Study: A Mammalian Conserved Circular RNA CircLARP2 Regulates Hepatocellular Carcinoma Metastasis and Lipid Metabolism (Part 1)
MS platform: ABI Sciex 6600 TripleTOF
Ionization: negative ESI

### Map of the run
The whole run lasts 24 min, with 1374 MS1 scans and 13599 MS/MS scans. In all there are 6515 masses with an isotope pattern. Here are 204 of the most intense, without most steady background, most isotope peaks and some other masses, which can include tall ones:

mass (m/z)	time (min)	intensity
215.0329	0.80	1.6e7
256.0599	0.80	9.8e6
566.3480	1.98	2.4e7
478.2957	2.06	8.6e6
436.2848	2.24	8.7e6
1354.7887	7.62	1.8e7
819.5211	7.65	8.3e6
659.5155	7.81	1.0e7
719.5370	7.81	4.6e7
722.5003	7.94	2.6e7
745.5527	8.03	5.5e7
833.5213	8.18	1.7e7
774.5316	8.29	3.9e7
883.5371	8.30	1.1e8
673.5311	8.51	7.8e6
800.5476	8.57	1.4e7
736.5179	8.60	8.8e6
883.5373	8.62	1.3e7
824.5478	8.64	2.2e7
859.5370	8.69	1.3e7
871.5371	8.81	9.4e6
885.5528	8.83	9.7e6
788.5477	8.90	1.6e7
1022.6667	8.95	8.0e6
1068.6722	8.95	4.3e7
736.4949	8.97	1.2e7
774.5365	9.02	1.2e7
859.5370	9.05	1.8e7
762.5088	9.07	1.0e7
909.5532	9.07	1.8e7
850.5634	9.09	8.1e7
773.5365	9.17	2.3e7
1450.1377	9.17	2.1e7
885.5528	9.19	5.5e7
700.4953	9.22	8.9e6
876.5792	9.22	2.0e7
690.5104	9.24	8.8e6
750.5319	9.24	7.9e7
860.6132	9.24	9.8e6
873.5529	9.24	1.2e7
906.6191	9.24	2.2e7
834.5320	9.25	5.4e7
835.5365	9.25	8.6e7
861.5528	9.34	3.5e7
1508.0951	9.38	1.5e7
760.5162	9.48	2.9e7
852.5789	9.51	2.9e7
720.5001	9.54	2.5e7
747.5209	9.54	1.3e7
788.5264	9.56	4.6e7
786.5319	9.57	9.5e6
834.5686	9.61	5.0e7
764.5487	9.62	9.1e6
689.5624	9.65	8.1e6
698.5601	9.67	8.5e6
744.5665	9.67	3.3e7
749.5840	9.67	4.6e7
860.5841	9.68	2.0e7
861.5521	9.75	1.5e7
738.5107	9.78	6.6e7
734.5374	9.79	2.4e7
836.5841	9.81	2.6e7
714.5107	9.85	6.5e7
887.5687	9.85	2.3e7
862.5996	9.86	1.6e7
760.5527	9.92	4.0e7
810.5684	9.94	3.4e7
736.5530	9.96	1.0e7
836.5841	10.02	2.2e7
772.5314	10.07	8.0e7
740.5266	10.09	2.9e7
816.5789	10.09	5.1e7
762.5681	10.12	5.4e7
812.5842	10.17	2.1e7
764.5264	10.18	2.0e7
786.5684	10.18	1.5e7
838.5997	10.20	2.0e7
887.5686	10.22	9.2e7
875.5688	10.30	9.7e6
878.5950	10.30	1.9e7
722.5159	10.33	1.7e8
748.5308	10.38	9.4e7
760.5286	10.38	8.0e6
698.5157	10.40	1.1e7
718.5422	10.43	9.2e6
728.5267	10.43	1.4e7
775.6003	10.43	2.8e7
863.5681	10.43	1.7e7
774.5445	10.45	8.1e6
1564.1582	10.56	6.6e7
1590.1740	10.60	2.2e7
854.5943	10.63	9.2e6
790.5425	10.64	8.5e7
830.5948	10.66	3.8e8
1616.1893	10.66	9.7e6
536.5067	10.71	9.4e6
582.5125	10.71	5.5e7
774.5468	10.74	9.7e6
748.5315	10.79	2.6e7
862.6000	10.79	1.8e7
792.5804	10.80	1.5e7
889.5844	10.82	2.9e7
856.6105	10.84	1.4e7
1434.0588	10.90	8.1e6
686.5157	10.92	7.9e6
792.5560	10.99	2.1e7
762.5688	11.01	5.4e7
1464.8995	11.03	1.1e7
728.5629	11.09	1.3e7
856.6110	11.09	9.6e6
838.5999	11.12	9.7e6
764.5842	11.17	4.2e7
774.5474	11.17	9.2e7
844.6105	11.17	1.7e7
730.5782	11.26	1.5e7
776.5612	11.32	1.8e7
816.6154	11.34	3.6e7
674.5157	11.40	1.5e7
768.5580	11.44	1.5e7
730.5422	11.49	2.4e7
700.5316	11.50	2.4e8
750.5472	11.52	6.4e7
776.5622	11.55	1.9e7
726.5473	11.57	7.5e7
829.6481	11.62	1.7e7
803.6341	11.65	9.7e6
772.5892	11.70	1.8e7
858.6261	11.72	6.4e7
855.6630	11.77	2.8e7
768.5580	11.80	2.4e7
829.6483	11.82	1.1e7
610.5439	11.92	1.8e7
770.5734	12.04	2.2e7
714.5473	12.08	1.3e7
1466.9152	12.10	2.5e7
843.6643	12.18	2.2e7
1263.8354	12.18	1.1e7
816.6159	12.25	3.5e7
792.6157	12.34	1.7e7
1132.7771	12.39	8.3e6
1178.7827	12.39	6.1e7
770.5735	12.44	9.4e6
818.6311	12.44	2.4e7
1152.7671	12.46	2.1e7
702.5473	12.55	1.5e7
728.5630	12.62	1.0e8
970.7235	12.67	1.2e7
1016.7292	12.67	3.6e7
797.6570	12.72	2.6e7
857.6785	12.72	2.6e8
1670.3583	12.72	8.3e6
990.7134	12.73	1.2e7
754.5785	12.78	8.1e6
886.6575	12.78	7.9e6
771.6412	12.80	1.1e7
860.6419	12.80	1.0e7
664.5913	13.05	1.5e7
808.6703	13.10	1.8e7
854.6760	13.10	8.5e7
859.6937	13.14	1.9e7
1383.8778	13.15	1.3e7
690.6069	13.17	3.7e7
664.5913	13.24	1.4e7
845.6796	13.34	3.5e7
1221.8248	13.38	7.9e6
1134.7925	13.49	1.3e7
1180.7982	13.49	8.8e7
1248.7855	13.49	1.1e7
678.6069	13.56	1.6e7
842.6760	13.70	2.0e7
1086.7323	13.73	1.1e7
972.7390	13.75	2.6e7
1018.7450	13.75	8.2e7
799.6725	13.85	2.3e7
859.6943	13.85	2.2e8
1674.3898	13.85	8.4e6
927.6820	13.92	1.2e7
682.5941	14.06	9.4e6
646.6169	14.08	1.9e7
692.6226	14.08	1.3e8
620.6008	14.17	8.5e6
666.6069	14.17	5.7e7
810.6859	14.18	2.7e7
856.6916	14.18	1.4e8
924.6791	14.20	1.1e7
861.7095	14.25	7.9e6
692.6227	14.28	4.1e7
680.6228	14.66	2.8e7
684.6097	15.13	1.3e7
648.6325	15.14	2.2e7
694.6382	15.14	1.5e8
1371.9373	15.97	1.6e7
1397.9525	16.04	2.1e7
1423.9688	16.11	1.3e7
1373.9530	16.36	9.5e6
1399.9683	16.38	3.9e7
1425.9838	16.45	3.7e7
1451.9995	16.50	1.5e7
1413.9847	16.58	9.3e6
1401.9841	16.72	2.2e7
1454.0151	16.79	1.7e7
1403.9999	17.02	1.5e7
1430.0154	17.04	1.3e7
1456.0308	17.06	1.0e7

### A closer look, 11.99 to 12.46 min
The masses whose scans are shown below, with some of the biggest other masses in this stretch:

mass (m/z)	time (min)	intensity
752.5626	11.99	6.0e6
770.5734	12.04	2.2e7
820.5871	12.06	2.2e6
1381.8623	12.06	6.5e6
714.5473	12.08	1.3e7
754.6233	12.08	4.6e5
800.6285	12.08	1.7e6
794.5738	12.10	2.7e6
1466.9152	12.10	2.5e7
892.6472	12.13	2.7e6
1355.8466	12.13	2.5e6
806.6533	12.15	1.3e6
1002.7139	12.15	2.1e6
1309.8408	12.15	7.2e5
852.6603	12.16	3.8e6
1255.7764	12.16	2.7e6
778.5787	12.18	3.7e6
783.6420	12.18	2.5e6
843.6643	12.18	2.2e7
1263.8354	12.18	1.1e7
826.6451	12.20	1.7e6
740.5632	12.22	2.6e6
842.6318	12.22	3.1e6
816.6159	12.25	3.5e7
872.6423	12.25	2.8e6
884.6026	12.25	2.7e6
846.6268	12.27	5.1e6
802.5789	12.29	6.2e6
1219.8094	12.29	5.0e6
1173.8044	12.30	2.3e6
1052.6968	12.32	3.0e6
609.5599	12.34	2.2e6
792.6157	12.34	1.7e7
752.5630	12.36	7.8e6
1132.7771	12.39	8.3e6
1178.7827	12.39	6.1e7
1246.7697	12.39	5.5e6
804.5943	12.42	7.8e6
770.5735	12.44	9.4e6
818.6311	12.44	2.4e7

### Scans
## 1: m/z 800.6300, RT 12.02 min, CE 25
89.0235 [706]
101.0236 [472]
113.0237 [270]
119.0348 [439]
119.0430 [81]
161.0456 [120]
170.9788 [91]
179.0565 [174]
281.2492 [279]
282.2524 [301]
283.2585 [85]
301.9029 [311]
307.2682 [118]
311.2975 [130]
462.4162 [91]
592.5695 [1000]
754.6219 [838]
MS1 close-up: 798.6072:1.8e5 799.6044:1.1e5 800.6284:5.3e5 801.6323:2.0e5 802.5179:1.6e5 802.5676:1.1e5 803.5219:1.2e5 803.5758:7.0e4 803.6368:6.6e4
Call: Composition C45H86NO10-; not identified further.
Peak formulas, by exact mass: 119.0348 = C4H7O4- | 161.0456 = C6H9O5- | 179.0565 = C6H11O6- | 281.2492 = C18H33O2- | 592.5695 = C38H74NO3- | 754.6219 = C44H84NO8- (loss of CH2O2)

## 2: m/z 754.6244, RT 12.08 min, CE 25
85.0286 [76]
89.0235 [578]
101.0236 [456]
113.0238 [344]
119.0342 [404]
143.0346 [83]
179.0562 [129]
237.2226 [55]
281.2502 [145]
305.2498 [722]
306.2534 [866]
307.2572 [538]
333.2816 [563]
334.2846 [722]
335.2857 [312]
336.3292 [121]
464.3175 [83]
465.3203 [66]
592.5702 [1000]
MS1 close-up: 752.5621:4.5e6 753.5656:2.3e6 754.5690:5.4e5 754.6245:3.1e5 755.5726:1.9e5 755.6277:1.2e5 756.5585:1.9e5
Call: Appears at about the same time as scan 1, whose fragments include this mass, so it may be a piece broken off in the ion source. Without that clue: Lipid HexCer 38:1;O2 (C44H85NO8, [M-H]-); chains and positions are not fixed. The spectrum may be mixed.

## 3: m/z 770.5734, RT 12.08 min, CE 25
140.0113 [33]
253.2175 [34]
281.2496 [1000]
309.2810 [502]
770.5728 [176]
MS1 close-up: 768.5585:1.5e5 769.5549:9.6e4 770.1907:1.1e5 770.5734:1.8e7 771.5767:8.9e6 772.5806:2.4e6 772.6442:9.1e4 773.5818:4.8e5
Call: Level 3: PE 18:1_20:1 | C43H82NO8P | [M-H]-.
Peak formulas, by exact mass: 281.2496 = C18H33O2- | 309.2810 = C20H37O2- | 770.5728 = C43H81NO8P- (precursor)

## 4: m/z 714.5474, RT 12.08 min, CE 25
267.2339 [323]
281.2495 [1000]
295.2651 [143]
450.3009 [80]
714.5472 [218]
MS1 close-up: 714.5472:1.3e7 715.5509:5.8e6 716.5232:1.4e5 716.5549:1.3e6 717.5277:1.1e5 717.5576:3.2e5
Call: Composition C40H77NO7P-; not identified further. Class: Glycerophospholipids.
Peak formulas, by exact mass: 267.2339 = C17H31O2- | 281.2495 = C18H33O2- | 295.2651 = C19H35O2- | 450.3009 = C22H45NO6P- | 714.5472 = C40H77NO7P- (precursor)

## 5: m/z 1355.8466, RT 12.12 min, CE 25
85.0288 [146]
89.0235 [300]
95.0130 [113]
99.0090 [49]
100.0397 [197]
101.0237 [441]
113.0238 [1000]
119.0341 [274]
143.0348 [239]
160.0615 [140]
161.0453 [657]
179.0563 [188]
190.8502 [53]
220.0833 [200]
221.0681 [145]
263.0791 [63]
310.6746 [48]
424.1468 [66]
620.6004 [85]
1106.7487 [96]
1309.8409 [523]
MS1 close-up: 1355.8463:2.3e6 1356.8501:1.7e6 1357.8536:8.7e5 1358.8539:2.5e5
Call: Composition C67H123N2O25-; not identified further. Class: Sphingolipids.
Peak formulas, by exact mass: 85.0288 = C4H5O2- | 99.0090 = C4H3O3- | 100.0397 = C4H6NO2- | 113.0238 = C5H5O3- | 143.0348 = C6H7O4- | 160.0615 = C6H10NO4- | 161.0453 = C6H9O5- | 179.0563 = C6H11O6- | 220.0833 = C8H14NO6- | 221.0681 = C8H13O7- | 424.1468 = C16H26NO12- | 1309.8409 = C66H121N2O23- (loss of CH2O2)

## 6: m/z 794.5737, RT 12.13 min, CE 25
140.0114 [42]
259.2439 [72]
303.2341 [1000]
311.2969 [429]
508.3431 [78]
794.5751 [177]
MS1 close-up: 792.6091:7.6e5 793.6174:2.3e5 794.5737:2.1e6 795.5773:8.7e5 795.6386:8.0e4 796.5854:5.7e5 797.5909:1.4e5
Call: [M-H]- of PE 20:0_20:4, C45H82NO8P (rule-based lipid annotation).
Peak formulas, by exact mass: 140.0114 = C2H7NO4P- | 259.2439 = C19H31- | 303.2341 = C20H31O2- | 311.2969 = C20H39O2- | 508.3431 = C25H51NO7P- | 794.5751 = C45H81NO8P- (precursor)

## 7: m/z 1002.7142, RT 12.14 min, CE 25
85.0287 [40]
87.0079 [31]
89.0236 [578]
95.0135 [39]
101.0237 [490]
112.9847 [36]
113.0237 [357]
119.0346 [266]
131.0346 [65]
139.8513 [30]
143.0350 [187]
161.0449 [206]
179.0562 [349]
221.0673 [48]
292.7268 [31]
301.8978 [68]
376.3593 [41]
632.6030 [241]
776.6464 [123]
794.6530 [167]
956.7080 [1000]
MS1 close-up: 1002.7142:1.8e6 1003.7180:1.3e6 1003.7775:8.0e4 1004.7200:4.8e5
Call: Composition C54H100NO15-; not identified further.

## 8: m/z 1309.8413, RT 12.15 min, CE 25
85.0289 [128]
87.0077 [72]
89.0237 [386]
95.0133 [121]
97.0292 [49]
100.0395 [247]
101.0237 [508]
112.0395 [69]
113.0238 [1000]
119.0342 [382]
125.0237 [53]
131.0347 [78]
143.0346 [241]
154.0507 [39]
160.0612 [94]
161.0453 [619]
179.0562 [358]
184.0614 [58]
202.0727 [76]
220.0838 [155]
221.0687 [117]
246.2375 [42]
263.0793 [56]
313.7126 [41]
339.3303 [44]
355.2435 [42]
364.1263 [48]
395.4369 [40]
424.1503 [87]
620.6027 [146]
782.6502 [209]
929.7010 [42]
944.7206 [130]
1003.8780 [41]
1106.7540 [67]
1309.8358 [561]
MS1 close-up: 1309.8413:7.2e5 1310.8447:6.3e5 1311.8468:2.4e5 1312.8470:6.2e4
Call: Comes out with scan 5, which has this ion among its fragments, so it may be a piece broken off in the ion source. Without that clue: Composition C66H121N2O23-; not identified further. Class: Sphingolipids.
Peak formulas, by exact mass: 85.0289 = C4H5O2- | 89.0237 = C3H5O3- | 95.0133 = C5H3O2- | 97.0292 = C5H5O2- | 113.0238 = C5H5O3- | 131.0347 = C5H7O4- | 143.0346 = C6H7O4- | 160.0612 = C6H10NO4- | 161.0453 = C6H9O5- | 179.0562 = C6H11O6- | 184.0614 = C8H10NO4- | 202.0727 = C8H12NO5- | 220.0838 = C8H14NO6- | 355.2435 = C27H31- | 364.1263 = C14H22NO10- | 944.7206 = C56H98NO10- | 1309.8358 = C66H121N2O23- (precursor)

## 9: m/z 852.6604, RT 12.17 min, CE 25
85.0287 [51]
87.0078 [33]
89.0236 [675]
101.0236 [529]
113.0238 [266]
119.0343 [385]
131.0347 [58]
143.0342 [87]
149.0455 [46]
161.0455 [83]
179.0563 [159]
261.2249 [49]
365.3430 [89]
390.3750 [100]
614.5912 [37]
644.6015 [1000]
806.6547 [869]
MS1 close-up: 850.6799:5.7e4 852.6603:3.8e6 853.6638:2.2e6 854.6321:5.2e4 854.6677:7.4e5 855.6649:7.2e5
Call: Composition C49H90NO10-; not identified further. Class: Sphingolipids.
Peak formulas, by exact mass: 131.0347 = C5H7O4- | 149.0455 = C5H9O5- | 161.0455 = C6H9O5- | 179.0563 = C6H11O6- | 365.3430 = C24H45O2- | 390.3750 = C26H48NO- | 644.6015 = C42H78NO3- | 806.6547 = C48H88NO8- (loss of CH2O2)

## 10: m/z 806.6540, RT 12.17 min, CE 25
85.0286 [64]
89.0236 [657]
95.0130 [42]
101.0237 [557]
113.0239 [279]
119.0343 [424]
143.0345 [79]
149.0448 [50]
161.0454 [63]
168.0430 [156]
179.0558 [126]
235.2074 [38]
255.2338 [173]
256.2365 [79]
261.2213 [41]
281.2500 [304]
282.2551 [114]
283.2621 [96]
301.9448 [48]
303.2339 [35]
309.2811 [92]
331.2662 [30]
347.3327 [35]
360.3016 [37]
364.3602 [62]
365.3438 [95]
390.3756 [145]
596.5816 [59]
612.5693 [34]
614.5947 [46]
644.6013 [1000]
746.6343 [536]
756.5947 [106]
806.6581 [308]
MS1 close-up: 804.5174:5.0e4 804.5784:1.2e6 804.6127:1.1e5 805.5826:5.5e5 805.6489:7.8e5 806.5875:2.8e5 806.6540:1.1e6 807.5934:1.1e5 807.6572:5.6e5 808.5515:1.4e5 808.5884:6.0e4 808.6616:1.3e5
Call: Composition C48H88NO8-; not identified further.
Peak formulas, by exact mass: 113.0239 = C5H5O3- | 143.0345 = C6H7O4- | 161.0454 = C6H9O5- | 168.0430 = C8H8O4-• | 179.0558 = C6H11O6- | 255.2338 = C16H31O2- | 281.2500 = C18H33O2- | 309.2811 = C20H37O2- | 364.3602 = C24H46NO- | 365.3438 = C24H45O2- | 390.3756 = C26H48NO- | 644.6013 = C42H78NO3- (loss of C6H10O5) | 746.6343 = C46H84NO6- (loss of C2H4O2) | 756.5947 = C47H80O7-• | 806.6581 = C48H88NO8- (precursor)

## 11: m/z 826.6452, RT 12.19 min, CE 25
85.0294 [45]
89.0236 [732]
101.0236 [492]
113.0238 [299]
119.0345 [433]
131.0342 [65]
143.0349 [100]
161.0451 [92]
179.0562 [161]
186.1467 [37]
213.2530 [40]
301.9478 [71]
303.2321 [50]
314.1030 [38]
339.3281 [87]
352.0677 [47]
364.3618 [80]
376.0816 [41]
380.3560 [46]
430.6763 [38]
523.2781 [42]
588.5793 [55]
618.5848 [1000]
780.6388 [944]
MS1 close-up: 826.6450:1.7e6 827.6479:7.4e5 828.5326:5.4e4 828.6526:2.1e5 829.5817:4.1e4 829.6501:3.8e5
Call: Composition C47H88NO10-; not identified further.
Peak formulas, by exact mass: 85.0294 = C4H5O2- | 113.0238 = C5H5O3- | 119.0345 = C4H7O4- | 143.0349 = C6H7O4- | 161.0451 = C6H9O5- | 179.0562 = C6H11O6- | 339.3281 = C22H43O2- | 618.5848 = C40H76NO3- | 780.6388 = C46H86NO8- (loss of CH2O2)

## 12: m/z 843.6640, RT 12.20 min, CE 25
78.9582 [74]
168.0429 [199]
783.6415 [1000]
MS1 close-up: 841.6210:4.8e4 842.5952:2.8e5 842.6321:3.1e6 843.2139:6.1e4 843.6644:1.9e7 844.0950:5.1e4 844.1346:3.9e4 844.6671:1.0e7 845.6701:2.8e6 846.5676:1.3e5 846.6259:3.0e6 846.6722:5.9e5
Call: Level 3: SM 41:2;O2 | C46H91N2O6P | [M+HCOO]-. Sum composition; the individual chains are not resolved.
Peak formulas, by exact mass: 168.0429 = C4H11NO4P- | 783.6415 = C45H88N2O6P- (loss of C2H4O2)

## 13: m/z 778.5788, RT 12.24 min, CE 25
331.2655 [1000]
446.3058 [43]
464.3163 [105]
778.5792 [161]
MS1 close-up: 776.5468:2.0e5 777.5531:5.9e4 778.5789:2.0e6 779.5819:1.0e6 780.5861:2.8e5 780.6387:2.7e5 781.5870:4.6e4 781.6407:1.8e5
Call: Lipid PE O-40:5 (C45H82NO7P, [M-H]-); chains and positions are not fixed.
Peak formulas, by exact mass: 331.2655 = C22H35O2- | 446.3058 = C23H45NO5P- | 464.3163 = C23H47NO6P- | 778.5792 = C45H81NO7P- (precursor)

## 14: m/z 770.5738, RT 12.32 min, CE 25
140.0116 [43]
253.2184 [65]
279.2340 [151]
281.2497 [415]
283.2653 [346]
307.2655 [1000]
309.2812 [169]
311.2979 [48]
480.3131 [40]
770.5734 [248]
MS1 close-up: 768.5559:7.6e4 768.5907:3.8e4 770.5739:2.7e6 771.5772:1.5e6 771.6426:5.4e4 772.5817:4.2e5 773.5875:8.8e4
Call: Lipid: PE 38:2 (C43H82NO8P, [M-H]-). Only the total of carbons and double bonds is known.
Peak formulas, by exact mass: 140.0116 = C2H7NO4P- | 253.2184 = C16H29O2- | 279.2340 = C18H31O2- | 281.2497 = C18H33O2- | 283.2653 = C18H35O2- | 307.2655 = C20H35O2- | 309.2812 = C20H37O2- | 770.5734 = C43H81NO8P- (precursor)

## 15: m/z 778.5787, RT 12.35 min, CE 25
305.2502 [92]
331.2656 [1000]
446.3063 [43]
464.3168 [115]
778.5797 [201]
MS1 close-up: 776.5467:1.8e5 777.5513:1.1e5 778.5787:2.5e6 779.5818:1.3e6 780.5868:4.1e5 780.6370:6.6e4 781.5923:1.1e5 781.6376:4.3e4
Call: Lipid PE O-40:5 (C45H82NO7P, [M-H]-); chains and positions are not fixed.
Peak formulas, by exact mass: 305.2502 = C20H33O2- | 331.2656 = C22H35O2- | 446.3063 = C23H45NO5P- | 464.3168 = C23H47NO6P- | 778.5797 = C45H81NO7P- (precursor)

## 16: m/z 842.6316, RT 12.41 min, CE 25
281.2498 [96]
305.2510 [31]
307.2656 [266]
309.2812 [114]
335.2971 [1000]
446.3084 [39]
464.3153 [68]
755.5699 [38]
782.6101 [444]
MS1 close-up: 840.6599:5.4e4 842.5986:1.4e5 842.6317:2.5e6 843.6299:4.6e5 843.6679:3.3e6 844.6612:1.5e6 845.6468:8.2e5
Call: Tentatively the lipid PC O-38:3 (C46H88NO7P, [M+HCOO]-).
Peak formulas, by exact mass: 281.2498 = C18H33O2- | 307.2656 = C20H35O2- | 309.2812 = C20H37O2- | 335.2971 = C22H39O2- | 464.3153 = C23H47NO6P- | 782.6101 = C45H85NO7P- (loss of C2H4O2)

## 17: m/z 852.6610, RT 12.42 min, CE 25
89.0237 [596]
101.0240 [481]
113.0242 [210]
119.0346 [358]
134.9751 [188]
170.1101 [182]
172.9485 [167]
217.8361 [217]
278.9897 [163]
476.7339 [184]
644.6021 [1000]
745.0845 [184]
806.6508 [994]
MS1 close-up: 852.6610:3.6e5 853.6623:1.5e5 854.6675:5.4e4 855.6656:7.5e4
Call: Composition C49H90NO10-; not identified further. Class: Sphingolipids.
Peak formulas, by exact mass: 89.0237 = C3H5O3- | 101.0240 = C4H5O3- | 113.0242 = C5H5O3- | 119.0346 = C4H7O4- | 170.1101 = C13H14-• | 644.6021 = C42H78NO3-

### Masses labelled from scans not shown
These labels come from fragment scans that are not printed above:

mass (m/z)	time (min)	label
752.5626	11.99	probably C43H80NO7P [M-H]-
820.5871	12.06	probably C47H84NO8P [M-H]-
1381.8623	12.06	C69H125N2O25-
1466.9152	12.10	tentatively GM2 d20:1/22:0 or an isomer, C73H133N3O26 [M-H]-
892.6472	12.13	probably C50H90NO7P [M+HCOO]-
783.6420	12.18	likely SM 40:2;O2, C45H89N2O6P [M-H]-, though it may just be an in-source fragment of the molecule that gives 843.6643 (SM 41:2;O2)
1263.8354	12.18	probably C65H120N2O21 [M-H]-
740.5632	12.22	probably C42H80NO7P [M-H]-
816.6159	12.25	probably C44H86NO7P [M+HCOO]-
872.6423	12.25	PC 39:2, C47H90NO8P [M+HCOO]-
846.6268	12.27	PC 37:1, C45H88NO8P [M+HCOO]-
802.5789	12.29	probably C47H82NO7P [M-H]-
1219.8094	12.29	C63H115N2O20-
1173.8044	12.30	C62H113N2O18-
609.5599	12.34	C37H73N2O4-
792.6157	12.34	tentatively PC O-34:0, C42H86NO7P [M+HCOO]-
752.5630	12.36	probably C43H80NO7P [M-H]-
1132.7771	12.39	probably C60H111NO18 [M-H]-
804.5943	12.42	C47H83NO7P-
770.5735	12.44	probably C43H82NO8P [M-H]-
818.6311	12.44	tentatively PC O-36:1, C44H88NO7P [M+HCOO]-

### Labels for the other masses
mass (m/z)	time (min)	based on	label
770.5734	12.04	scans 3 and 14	PE 18:1_20:1, C43H82NO8P [M-H]-
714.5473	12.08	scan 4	C40H77NO7P-
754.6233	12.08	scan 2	likely HexCer 38:1;O2, C44H85NO8 [M-H]- (the spectrum may be mixed)
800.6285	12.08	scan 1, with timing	probably [M+HCOO]- of the molecule that gives 754.6233 (likely HexCer 38:1;O2)
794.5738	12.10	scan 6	PE 20:0_20:4, C45H82NO8P [M-H]-
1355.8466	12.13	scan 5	C67H123N2O25-
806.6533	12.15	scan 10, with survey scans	probably an isotope peak of 805.6491, and not the ion that its scan alone suggests
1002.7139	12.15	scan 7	probably C54H100NO15-
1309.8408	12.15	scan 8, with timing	C66H121N2O23-, probably an in-source fragment of the molecule that gives 1355.8466 (C67H123N2O25-)
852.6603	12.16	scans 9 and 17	C49H90NO10-
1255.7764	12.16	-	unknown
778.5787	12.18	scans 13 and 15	PE O-40:5, C45H82NO7P [M-H]-
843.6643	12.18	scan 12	SM 41:2;O2, C46H91N2O6P [M+HCOO]-
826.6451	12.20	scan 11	C47H88NO10-
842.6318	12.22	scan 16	tentatively PC O-38:3, C46H88NO7P [M+HCOO]-
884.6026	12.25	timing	probably [M+HCOO+HCOONa]- of the molecule that gives 816.6159 (C44H86NO7P)
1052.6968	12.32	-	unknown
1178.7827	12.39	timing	probably [M+HCOO]- of the molecule that gives 1132.7771 (C60H111NO18)
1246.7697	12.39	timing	probably [M+CF3COO]- of the molecule that gives 1132.7771 (C60H111NO18)

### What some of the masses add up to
- At 12.08 min, 2 masses probably come from one molecule, likely HexCer 38:1;O2 (C44H85NO8): 754.6233 [M-H]- and 800.6285 [M+HCOO]-.
- At 12.25 min, 2 masses probably come from one molecule, C44H86NO7P: 816.6159 [M+HCOO]- and 884.6026 [M+HCOO+HCOONa]-.
- At 12.39 min, 3 masses probably come from one molecule, C60H111NO18: 1132.7771 [M-H]-, 1178.7827 [M+HCOO]- and 1246.7697 [M+CF3COO]-.